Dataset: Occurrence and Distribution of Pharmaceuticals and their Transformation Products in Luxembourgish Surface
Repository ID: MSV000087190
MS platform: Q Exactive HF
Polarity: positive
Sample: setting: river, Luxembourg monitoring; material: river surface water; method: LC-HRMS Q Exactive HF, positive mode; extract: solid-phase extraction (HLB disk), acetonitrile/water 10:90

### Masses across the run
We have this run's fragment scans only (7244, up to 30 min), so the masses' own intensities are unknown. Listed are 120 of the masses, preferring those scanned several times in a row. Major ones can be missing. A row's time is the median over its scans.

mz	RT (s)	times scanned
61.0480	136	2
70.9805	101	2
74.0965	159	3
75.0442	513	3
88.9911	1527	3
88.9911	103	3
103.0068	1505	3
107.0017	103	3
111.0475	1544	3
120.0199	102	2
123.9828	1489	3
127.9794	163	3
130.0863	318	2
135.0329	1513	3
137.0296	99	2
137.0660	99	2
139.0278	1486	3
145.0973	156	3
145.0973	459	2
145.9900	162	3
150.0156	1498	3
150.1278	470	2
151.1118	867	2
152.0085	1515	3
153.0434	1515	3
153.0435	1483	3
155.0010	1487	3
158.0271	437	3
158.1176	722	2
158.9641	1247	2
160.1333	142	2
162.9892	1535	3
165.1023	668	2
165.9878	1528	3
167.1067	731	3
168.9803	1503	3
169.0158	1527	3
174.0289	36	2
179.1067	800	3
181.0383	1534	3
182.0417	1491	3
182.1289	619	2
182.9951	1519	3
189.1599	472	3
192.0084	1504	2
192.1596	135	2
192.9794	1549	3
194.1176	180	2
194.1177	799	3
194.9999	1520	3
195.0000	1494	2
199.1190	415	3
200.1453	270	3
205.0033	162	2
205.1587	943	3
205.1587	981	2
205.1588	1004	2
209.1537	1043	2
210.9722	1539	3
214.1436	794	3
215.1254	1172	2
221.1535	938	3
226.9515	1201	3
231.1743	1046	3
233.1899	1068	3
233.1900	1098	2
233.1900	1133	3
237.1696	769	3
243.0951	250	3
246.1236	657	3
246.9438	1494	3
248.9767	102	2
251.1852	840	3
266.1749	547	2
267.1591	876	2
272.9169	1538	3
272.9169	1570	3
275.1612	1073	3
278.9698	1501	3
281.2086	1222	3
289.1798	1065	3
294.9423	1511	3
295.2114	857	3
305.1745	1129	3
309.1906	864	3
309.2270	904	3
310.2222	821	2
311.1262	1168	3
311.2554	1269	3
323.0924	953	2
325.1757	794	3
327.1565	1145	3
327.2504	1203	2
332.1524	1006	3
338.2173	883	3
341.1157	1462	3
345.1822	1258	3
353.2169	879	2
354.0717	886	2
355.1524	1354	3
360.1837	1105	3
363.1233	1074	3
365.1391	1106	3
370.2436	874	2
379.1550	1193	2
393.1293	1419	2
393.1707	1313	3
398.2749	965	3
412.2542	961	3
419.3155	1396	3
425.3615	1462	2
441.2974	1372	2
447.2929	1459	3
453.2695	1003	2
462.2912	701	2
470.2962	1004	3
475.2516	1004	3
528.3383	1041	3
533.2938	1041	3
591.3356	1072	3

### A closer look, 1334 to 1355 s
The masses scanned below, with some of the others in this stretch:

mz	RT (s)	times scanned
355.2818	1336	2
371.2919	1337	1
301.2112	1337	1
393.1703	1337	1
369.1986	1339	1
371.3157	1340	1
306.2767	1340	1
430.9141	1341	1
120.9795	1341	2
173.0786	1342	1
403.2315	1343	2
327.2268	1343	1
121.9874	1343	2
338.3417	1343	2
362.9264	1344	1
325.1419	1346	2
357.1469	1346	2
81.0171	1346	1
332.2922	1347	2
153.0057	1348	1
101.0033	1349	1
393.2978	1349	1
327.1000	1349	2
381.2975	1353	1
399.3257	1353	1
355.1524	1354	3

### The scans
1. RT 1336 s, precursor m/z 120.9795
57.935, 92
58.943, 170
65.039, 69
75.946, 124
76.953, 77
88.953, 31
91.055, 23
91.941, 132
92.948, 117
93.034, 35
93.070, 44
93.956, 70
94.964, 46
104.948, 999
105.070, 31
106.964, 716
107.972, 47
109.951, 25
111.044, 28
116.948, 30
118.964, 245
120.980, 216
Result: Reads as inorganic or metal-containing ion. Confidence 0.80.

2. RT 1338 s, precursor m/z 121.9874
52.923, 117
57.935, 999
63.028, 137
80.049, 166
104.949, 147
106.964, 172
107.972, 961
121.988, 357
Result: Reads as inorganic or metal-containing ion. Confidence 0.80.

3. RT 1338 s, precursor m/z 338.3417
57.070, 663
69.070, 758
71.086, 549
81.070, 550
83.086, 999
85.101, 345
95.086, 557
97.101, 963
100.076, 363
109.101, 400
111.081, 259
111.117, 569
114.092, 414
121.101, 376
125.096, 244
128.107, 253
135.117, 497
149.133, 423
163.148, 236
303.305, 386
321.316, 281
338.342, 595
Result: C22H44NO+; most likely C22H43NO as [M+H]+. No structure assigned. Confidence 0.95.
Peaks: m/z 338.342 C22H44NO+ (precursor); m/z 321.316 C22H41O+; m/z 303.305 C22H39+; m/z 163.148 C12H19+; m/z 149.133 C11H17+; m/z 135.117 C10H15+; m/z 128.107 C7H14NO+; m/z 125.096 C8H13O+; m/z 121.101 C9H13+; m/z 114.092 C6H12NO+; m/z 111.117 C8H15+; m/z 111.081 C7H11O+; m/z 109.101 C8H13+; m/z 100.076 C5H10NO+; m/z 97.101 C7H13+; m/z 95.086 C7H11+; m/z 85.101 C6H13+; m/z 83.086 C6H11+; m/z 81.070 C6H9+; m/z 71.086 C5H11+; m/z 69.070 C5H9+; m/z 57.070 C4H9+

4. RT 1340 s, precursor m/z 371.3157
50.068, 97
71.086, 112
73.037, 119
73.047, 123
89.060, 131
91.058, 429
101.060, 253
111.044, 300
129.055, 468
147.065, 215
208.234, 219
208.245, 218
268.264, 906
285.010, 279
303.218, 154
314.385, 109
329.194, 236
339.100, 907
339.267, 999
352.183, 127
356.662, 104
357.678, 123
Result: Ion formula C22H43O4+; adduct and structure open.

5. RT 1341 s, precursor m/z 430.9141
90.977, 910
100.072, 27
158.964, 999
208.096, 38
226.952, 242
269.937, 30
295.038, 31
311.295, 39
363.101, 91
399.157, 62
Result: Reads as salt cluster ion. Confidence 0.84.

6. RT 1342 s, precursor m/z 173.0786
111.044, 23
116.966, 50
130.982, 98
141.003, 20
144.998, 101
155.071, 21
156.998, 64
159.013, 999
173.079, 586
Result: Best ion formula, uncertain: C6H14NaO4+. Another ion of the same compound would help confirm this. Some main peaks are unassigned, so the spectrum may be mixed.

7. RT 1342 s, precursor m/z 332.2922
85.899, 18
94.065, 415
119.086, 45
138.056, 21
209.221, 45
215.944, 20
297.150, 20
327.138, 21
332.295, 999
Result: A weak lead: FA 20:1 amide, C20H39NO, [M+Na]+. Another ion of the same compound would help confirm this. Confidence 0.61.
Peaks: m/z 332.295 C20H39NNaO+ (precursor); m/z 119.086 C9H11+; m/z 94.065 C6H8N+

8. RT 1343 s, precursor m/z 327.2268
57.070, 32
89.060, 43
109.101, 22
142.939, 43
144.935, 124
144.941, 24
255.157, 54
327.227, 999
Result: Small ions: 109.101 C8H13+, 89.060 C4H9O2+, 57.070 C4H9+. No formula scored well. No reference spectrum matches.

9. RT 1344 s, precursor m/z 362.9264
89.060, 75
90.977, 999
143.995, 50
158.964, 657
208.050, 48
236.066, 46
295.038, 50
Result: Reads as salt cluster ion. Confidence 0.94.

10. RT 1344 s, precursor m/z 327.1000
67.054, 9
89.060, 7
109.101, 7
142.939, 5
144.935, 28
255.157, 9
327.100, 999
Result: Small ions: 109.101 C8H13+, 89.060 C4H9O2+, 67.054 C5H7+. No formula scored well. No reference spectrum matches.

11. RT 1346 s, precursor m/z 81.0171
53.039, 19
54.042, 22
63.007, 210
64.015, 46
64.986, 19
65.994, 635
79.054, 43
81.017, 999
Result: Mass differences fit H2O to 63.007. No formula scored well. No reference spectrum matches.

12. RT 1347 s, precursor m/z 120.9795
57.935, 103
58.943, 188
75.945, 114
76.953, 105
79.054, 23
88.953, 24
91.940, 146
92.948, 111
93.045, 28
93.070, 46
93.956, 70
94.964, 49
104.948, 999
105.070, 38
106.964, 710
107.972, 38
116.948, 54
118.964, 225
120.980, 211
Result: Reads as inorganic or metal-containing ion. Confidence 0.80.

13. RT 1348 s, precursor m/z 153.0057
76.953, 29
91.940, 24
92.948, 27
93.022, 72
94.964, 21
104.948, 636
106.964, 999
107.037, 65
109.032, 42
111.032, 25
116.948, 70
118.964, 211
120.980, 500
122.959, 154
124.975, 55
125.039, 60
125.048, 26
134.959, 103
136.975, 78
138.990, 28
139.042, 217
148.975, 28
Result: Reads as inorganic or metal-containing ion. Confidence 0.80.

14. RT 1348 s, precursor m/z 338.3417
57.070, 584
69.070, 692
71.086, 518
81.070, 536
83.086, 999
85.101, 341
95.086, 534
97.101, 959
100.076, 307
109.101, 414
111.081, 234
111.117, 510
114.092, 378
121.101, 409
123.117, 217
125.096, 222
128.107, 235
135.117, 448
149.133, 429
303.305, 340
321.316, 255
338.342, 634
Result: C22H44NO+; most likely C22H43NO as [M+H]+. No structure assigned. Confidence 0.95.
Peaks: m/z 338.342 C22H44NO+ (precursor); m/z 321.316 C22H41O+; m/z 303.305 C22H39+; m/z 149.133 C11H17+; m/z 135.117 C10H15+; m/z 128.107 C7H14NO+; m/z 125.096 C8H13O+; m/z 123.117 C9H15+; m/z 121.101 C9H13+; m/z 114.092 C6H12NO+; m/z 111.117 C8H15+; m/z 111.081 C7H11O+; m/z 109.101 C8H13+; m/z 100.076 C5H10NO+; m/z 97.101 C7H13+; m/z 95.086 C7H11+; m/z 85.101 C6H13+; m/z 83.086 C6H11+; m/z 81.070 C6H9+; m/z 71.086 C5H11+; m/z 69.070 C5H9+; m/z 57.070 C4H9+

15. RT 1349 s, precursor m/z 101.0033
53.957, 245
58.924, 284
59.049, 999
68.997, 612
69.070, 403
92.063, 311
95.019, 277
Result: Ion formula C2H6NaOS+; adduct and structure open. Another ion of the same compound would help confirm this.

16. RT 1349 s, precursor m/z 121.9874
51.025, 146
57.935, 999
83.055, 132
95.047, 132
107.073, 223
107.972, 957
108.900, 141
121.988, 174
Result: Reads as inorganic or metal-containing ion. Confidence 0.80.

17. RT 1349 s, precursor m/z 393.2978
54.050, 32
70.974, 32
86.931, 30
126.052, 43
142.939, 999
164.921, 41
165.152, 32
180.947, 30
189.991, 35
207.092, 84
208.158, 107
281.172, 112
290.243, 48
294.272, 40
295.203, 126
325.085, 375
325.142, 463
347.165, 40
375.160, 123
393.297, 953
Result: Ion formula C22H42NaO4+; adduct and structure open. This scan alone may not settle the call.

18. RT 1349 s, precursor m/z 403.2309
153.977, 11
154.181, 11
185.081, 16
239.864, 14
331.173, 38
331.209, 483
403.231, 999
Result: Best ion formula, uncertain: C18H36NaO8+. Confidence 0.51.
Peaks: m/z 403.231 C18H36NaO8+ (precursor); m/z 331.209 C15H32NaO6+; m/z 331.173 C14H28NaO7+

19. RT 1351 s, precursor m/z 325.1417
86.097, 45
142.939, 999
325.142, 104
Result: Candidate ion formulas, none certain: C14H30O2PS2+ 0.09. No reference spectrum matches.

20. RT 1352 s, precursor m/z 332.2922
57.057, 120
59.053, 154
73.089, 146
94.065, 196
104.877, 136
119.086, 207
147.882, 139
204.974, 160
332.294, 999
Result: A weak lead: FA 20:1 amide, C20H39NO, [M+Na]+. Another ion of the same compound would help confirm this. Confidence 0.70.
Peaks: m/z 332.294 C20H39NNaO+ (precursor); m/z 119.086 C9H11+; m/z 94.065 C6H8N+

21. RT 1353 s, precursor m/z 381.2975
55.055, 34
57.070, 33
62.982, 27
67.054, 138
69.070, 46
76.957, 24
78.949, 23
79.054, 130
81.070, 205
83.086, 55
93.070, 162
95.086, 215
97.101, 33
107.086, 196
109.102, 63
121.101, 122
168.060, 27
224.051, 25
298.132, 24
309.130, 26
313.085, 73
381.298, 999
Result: Best ion formula, uncertain: C21H42NaO4+. The call may need more than this one scan. Confidence 0.59.
Peaks: m/z 381.298 C21H42NaO4+ (precursor); m/z 121.101 C9H13+; m/z 109.102 C8H13+; m/z 107.086 C8H11+; m/z 97.101 C7H13+; m/z 95.086 C7H11+; m/z 93.070 C7H9+; m/z 83.086 C6H11+; m/z 81.070 C6H9+; m/z 79.054 C6H7+; m/z 69.070 C5H9+; m/z 67.054 C5H7+; m/z 57.070 C4H9+; m/z 55.055 C4H7+

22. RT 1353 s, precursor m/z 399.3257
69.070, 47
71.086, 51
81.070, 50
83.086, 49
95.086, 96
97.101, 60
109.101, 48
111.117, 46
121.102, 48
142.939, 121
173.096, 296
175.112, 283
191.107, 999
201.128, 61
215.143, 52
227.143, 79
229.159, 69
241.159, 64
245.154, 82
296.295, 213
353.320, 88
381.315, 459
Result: Ion formula C27H43O2+; adduct and structure open. Confidence 1.00.
Peaks: m/z 381.315 C27H41O+; m/z 353.320 C26H41+; m/z 245.154 C16H21O2+; m/z 241.159 C17H21O+; m/z 229.159 C16H21O+; m/z 227.143 C16H19O+; m/z 215.143 C15H19O+; m/z 201.128 C14H17O+; m/z 191.107 C12H15O2+; m/z 175.112 C12H15O+; m/z 173.096 C12H13O+; m/z 121.102 C9H13+; m/z 111.117 C8H15+; m/z 109.101 C8H13+; m/z 97.101 C7H13+; m/z 95.086 C7H11+; m/z 83.086 C6H11+; m/z 81.070 C6H9+; m/z 71.086 C5H11+; m/z 69.070 C5H9+

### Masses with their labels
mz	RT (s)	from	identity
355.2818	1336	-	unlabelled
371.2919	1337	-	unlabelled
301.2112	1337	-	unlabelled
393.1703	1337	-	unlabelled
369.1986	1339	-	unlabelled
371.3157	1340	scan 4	probably C22H43O4+
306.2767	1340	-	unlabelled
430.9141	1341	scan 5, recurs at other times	probably a salt cluster ion (perhaps background, or a peak's tail)
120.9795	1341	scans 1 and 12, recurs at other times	probably an inorganic or metal-containing ion (perhaps background, or a peak's tail)
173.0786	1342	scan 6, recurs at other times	tentatively C6H14NaO4+ (the spectrum may be mixed) (perhaps background, or a peak's tail)
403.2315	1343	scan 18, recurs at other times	tentatively C18H36NaO8+ (perhaps background, or a peak's tail)
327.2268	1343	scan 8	unlabelled
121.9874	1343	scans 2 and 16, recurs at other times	probably an inorganic or metal-containing ion (perhaps background, or a peak's tail)
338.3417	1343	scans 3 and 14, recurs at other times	probably C22H43NO [M+H]+ (perhaps background, or a peak's tail)
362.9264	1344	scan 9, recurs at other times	probably a salt cluster ion (perhaps background, or a peak's tail)
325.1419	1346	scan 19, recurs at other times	unlabelled (perhaps background, or a peak's tail)
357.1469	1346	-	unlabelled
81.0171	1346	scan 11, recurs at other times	unlabelled (perhaps background, or a peak's tail)
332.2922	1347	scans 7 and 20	tentatively FA 20:1 amide, C20H39NO [M+Na]+, usually a lab contaminant
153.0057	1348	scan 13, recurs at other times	probably an inorganic or metal-containing ion (perhaps background, or a peak's tail)
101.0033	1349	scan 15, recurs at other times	probably C2H6NaOS+ (perhaps background, or a peak's tail)
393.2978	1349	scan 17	probably C22H42NaO4+
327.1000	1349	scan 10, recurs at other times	unlabelled (perhaps background, or a peak's tail)
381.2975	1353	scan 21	tentatively C21H42NaO4+
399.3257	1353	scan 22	C27H43O2+
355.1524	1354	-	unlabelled